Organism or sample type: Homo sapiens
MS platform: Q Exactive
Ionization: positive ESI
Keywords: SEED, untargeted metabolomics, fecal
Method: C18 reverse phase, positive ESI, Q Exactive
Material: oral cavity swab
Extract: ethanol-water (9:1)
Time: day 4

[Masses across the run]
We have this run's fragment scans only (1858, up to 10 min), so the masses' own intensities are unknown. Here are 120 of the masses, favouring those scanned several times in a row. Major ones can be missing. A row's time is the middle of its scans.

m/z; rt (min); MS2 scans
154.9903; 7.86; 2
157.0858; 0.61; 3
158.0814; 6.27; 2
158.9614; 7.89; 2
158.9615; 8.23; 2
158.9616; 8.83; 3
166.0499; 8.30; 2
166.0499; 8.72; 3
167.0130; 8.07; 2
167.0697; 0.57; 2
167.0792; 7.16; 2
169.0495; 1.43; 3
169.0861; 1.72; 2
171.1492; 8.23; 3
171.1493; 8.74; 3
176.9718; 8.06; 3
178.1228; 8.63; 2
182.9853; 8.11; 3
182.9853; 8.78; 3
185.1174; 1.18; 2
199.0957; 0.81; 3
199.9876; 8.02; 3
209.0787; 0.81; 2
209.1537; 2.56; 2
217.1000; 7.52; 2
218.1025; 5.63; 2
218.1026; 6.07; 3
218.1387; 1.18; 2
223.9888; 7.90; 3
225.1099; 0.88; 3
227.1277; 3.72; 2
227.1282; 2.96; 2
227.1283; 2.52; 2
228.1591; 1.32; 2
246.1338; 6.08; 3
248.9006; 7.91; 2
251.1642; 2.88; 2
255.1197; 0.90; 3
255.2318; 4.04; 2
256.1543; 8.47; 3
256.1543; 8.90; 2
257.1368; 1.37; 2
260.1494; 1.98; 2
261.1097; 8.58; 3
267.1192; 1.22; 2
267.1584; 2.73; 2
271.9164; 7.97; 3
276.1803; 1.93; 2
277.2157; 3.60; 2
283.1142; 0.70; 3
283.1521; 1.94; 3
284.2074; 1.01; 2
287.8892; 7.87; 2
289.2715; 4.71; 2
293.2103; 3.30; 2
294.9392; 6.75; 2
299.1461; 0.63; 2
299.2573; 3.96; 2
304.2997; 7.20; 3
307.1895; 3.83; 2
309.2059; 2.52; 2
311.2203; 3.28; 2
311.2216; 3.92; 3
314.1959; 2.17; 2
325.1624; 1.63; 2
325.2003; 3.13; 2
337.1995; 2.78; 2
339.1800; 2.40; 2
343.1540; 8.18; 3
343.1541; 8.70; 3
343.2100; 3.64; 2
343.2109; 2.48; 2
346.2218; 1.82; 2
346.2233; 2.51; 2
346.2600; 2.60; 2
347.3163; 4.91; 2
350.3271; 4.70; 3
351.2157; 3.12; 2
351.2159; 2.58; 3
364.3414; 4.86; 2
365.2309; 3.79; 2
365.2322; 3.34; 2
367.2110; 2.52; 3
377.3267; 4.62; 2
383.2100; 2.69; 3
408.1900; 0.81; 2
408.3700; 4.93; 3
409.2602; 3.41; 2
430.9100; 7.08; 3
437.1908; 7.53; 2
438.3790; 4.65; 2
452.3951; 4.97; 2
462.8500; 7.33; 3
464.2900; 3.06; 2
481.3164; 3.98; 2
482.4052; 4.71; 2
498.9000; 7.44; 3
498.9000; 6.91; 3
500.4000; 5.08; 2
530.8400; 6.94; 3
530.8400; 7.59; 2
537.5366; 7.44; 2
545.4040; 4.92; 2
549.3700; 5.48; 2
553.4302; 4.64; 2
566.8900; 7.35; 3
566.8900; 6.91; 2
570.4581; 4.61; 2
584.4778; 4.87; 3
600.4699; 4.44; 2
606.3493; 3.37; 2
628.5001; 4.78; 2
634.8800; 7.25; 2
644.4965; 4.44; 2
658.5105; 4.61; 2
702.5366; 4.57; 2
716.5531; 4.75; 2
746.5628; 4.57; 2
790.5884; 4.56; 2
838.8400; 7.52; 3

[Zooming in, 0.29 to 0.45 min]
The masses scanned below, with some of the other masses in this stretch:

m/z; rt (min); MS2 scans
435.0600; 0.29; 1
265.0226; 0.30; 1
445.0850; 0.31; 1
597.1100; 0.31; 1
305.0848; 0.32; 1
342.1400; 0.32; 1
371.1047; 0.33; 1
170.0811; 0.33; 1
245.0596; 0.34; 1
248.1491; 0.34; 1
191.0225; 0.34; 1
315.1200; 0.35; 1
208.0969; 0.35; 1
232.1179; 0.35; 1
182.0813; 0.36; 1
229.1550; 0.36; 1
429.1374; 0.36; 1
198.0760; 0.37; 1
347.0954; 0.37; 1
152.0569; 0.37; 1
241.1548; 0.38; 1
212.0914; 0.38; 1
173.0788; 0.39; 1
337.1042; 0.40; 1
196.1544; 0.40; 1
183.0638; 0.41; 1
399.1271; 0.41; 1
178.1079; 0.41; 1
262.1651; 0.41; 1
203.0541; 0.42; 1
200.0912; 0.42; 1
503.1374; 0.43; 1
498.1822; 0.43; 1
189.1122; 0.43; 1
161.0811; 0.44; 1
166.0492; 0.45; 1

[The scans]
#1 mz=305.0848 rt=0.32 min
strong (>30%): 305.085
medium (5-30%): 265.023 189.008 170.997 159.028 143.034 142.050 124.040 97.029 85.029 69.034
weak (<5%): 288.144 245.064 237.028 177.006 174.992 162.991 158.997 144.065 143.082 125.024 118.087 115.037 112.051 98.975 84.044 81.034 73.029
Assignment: Ion formula probably C10H18NaO9+. A better scan would help confirm this.

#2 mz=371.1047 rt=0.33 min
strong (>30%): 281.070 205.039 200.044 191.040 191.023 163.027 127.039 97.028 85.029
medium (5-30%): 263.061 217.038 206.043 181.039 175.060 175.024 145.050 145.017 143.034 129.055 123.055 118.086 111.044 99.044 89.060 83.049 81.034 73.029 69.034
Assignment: Mass differences fit C6H12O6 to 191.040. Low-mass fragments fit 127.039 C6H7O3+, 118.086 C5H12NO2+, 111.044 C6H7O2+, 89.060 C4H9O2+, 85.029 C4H5O2+, 83.049 C5H7O+, 81.034 C5H5O+, 73.029 C3H5O2+, 69.034 C4H5O+.

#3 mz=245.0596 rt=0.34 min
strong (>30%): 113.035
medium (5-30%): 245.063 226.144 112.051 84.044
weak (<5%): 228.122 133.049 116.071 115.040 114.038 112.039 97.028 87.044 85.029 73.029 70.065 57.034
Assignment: Low-mass fragments fit 113.035 C4H5N2O2+, 84.044 C4H6NO+. Tentative formulas, best first: C9H13N2O4S+, score 0.47.

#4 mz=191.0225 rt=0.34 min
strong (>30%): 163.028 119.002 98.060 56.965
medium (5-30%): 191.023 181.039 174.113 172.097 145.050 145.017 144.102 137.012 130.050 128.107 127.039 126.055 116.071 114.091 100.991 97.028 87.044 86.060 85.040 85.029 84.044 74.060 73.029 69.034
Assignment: Reads as calcium adduct ion (CaC5H11O5+). Confidence 0.58.

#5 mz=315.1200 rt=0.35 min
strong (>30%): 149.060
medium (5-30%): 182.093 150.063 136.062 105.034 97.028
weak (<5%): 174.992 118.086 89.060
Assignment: Not annotated.

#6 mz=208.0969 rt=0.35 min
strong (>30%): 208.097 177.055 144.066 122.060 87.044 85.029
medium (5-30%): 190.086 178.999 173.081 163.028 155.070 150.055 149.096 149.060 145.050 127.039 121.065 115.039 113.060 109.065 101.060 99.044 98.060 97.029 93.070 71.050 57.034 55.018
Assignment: Level 4: C11H13NO3 | [M+H]+.
Peaks: 55.018 C3H3O+; 57.034 C3H5O+; 71.050 C4H7O+; 85.029 C4H5O2+; 87.044 C4H7O2+; 93.070 C7H9+; 97.029 C5H5O2+; 98.060 C5H8NO+; 99.044 C5H7O2+; 101.060 C5H9O2+; 109.065 C7H9O+ loss of C4H5NO2; 113.060 C6H9O2+ loss of C5H5NO; 115.039 C5H7O3+ loss of C6H7N; 121.065 C8H9O+ loss of C3H5NO2; 122.060 C7H8NO+ loss of C4H6O2; 127.039 C6H7O3+ loss of C5H7N; 144.066 C6H10NO3+ loss of C5H4; 149.060 C9H9O2+ loss of C2H5NO; 149.096 C10H13O+ loss of CHNO2; 150.055 C8H8NO2+ loss of C3H6O; 155.070 C8H11O3+ loss of C3H3N; 177.055 C10H9O3+ loss of CH5N; 190.086 C11H12NO2+ loss of H2O; 208.097 C11H14NO3+ precursor

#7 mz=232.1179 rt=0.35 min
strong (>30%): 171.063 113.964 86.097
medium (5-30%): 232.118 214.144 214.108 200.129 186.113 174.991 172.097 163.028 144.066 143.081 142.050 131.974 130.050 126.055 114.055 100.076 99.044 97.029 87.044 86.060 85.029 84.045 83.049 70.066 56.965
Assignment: Ion formula probably C10H18NO5+. Confidence 0.83.
Peaks: 70.066 C4H8N+; 83.049 C5H7O+; 84.045 C4H6NO+; 85.029 C4H5O2+; 86.060 C4H8NO+; 86.097 C5H12N+; 87.044 C4H7O2+; 97.029 C5H5O2+; 99.044 C5H7O2+; 100.076 C5H10NO+; 114.055 C5H8NO2+; 126.055 C6H8NO2+; 130.050 C5H8NO3+; 142.050 C6H8NO3+ loss of C4H10O2; 144.066 C6H10NO3+ loss of C4H8O2; 172.097 C8H14NO3+ loss of C2H4O2; 186.113 C9H16NO3+ loss of CH2O2; 214.108 C10H16NO4+ loss of H2O; 232.118 C10H18NO5+ precursor

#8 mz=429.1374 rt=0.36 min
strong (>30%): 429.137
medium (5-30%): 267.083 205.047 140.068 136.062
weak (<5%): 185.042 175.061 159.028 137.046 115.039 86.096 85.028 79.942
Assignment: [M+Na]+ of C17H26O11; a weak lead is COc1cc(C(O)C(O)CO)cc(OC)c1OC1OC(CO)C(O)C(O)C1O or something close to it. Confidence 0.66. Likely class: Organooxygen compounds.
Peaks: 85.028 C4H5O2+; 115.039 C5H7O3+; 159.028 C6H7O5+; 175.061 C7H11O5+; 185.042 C6H10NaO5+; 205.047 C9H10NaO4+; 267.083 C11H16NaO6+; 429.137 C17H26NaO11+ precursor

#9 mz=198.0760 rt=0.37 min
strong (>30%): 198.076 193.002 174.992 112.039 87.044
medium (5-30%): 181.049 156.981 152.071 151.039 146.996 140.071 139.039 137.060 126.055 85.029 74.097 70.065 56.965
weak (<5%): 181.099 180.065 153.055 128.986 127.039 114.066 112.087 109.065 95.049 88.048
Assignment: Reads as calcium adduct ion (CaC3H16N3O4+). Confidence 0.56.

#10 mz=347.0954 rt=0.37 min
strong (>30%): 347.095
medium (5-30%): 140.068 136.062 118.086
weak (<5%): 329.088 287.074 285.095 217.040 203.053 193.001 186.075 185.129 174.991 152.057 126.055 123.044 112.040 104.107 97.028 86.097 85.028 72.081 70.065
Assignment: Ion formula probably C12H20NaO10+. A better scan would help confirm this.

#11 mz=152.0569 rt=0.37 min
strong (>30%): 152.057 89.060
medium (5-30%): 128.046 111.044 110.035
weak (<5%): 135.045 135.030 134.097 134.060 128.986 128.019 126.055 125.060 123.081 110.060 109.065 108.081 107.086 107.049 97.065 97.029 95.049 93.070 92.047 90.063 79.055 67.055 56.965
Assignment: The ion is C5H6N5O+.

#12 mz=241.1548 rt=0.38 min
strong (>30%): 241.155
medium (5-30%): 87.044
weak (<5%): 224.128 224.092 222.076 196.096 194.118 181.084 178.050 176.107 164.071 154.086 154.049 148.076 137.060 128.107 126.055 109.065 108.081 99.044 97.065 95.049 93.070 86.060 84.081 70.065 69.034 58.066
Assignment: The ion is C12H21N2O3+. Confidence 0.99.
Peaks: 58.066 C3H8N+; 69.034 C4H5O+; 70.065 C4H8N+; 84.081 C5H10N+; 86.060 C4H8NO+; 87.044 C4H7O2+; 93.070 C7H9+; 95.049 C6H7O+; 97.065 C6H9O+; 99.044 C5H7O2+; 108.081 C7H10N+; 109.065 C7H9O+; 126.055 C6H8NO2+; 128.107 C7H14NO+; 137.060 C8H9O2+; 148.076 C9H10NO+; 154.049 C7H8NO3+ loss of C5H13N; 154.086 C8H12NO2+ loss of C4H9NO; 164.071 C9H10NO2+; 176.107 C11H14NO+; 194.118 C11H16NO2+ loss of CH5NO; 196.096 C10H14NO3+ loss of C2H7N; 224.128 C12H18NO3+ loss of NH3; 241.155 C12H21N2O3+ precursor

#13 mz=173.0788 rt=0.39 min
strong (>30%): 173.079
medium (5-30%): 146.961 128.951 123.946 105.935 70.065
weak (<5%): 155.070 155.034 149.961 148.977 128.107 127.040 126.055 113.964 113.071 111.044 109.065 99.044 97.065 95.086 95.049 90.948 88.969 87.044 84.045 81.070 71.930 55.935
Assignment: Low-mass fragments fit 127.040 C6H7O3+, 113.071 C5H9N2O+, 70.065 C4H8N+. Commonly read as 70.065 (proline immonium), though other structures fit.

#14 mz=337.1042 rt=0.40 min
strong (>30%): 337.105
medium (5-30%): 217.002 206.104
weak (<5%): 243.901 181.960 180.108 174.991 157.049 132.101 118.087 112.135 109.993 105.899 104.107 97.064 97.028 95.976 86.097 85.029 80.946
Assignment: Low-mass fragments fit 118.087 C5H12NO2+, 104.107 C5H14NO+, 86.097 C5H12N+, 85.029 C4H5O2+. Commonly read as 104.107 (choline), 86.097 (leucine or isoleucine immonium), though other structures fit.

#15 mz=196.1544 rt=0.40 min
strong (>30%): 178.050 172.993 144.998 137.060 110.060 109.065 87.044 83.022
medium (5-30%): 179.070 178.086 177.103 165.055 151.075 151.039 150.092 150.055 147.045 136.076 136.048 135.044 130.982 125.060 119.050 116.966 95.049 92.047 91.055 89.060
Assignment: The ion is C8H22NO4+. A better scan would help confirm this.

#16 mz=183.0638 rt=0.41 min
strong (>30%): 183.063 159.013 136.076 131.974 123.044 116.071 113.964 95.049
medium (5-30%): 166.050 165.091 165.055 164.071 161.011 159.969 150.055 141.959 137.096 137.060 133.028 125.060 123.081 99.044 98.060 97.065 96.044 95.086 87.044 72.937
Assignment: Ion formula probably C7H12NaO4+. Another ion of the same compound would help confirm this. Some main peaks are unassigned, so the spectrum may be mixed.

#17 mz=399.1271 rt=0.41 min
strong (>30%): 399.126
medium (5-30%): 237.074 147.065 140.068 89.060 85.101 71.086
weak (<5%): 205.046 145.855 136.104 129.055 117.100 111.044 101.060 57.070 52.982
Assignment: C16H24NaO10+; most likely C16H24O10 as [M+Na]+. No structure assigned. A better scan would help confirm this. Confidence 0.90.
Peaks: 57.070 C4H9+; 71.086 C5H11+; 85.101 C6H13+; 89.060 C4H9O2+; 101.060 C5H9O2+; 111.044 C6H7O2+; 129.055 C6H9O3+; 147.065 C6H11O4+; 205.046 C9H10NaO4+; 237.074 C10H14NaO5+; 399.126 C16H24NaO10+ precursor

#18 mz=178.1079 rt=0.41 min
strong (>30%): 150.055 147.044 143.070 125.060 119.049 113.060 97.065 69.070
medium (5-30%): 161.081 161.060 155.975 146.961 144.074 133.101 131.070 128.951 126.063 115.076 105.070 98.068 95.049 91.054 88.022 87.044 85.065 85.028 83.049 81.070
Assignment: C7H16NO4+; most likely C7H12O4 as [M+NH4]+. No structure assigned. Confidence 0.97.
Peaks: 69.070 C5H9+; 81.070 C6H9+; 83.049 C5H7O+; 85.028 C4H5O2+; 85.065 C5H9O+ loss of C2H7NO3; 87.044 C4H7O2+ loss of C3H9NO2; 95.049 C6H7O+; 97.065 C6H9O+; 113.060 C6H9O2+; 115.076 C6H11O2+ loss of CH5NO2; 125.060 C7H9O2+ loss of 2 H2O + NH3; 131.070 C6H11O3+ loss of CH5NO; 143.070 C7H11O3+ loss of H2O + NH3; 161.081 C7H13O4+ loss of NH3

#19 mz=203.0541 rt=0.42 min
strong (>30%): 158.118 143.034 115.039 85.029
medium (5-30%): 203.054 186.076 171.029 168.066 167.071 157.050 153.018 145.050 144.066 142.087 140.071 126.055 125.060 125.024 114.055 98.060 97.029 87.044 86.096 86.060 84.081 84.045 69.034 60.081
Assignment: Mass differences fit C2H4O2 to 143.034. Low-mass fragments fit 115.039 C5H7O3+, 97.029 C5H5O2+, 87.044 C4H7O2+, 85.029 C4H5O2+, 84.045 C4H6NO+, 69.034 C4H5O+. Commonly read as 85.029 (the acylcarnitine marker), though other structures fit.

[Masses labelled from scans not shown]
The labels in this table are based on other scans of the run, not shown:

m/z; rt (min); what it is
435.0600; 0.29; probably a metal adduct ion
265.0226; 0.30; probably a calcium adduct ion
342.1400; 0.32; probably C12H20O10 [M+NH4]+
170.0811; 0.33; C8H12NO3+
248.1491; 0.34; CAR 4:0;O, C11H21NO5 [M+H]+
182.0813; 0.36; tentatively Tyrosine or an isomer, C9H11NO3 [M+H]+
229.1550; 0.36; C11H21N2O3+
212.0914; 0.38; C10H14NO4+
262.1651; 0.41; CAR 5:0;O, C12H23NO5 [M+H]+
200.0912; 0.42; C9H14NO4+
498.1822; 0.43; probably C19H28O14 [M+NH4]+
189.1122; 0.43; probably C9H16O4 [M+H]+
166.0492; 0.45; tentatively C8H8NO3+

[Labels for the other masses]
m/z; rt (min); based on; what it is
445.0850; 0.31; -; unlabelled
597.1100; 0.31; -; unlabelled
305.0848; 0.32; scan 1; tentatively C10H18NaO9+
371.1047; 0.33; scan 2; unlabelled
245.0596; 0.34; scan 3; unlabelled
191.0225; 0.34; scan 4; probably a calcium adduct ion
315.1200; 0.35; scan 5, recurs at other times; unlabelled (perhaps background, or a peak's tail)
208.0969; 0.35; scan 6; probably C11H13NO3 [M+H]+
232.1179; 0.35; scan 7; tentatively C10H18NO5+
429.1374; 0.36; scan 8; tentatively COc1cc(C(O)C(O)CO)cc(OC)c1OC1OC(CO)C(O)C(O)C1O or an isomer, C17H26O11 [M+Na]+
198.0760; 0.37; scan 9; probably a calcium adduct ion
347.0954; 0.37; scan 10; tentatively C12H20NaO10+
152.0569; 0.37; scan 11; probably C5H6N5O+
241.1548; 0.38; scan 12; C12H21N2O3+
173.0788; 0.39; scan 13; unlabelled
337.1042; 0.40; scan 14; unlabelled
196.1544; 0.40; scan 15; probably C8H22NO4+
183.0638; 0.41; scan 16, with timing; probably [M+Na]+ of the molecule that gives 178.1079 (C7H12O4)
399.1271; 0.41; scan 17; probably C16H24O10 [M+Na]+
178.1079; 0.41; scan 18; probably C7H12O4 [M+NH4]+
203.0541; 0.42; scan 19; unlabelled
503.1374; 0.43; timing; probably [M+Na]+ of the molecule that gives 498.1822 (C19H28O14)
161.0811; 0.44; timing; probably [M+H]+ of the molecule that gives 178.1079 (C7H12O4)

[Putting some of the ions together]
- At 0.41 min, 3 masses probably come from one molecule, C7H12O4: 178.1079 [M+NH4]+, 161.0811 [M+H]+ and 183.0638 [M+Na]+.
- At 0.43 min, 2 masses probably come from one molecule, C19H28O14: 498.1822 [M+NH4]+ and 503.1374 [M+Na]+.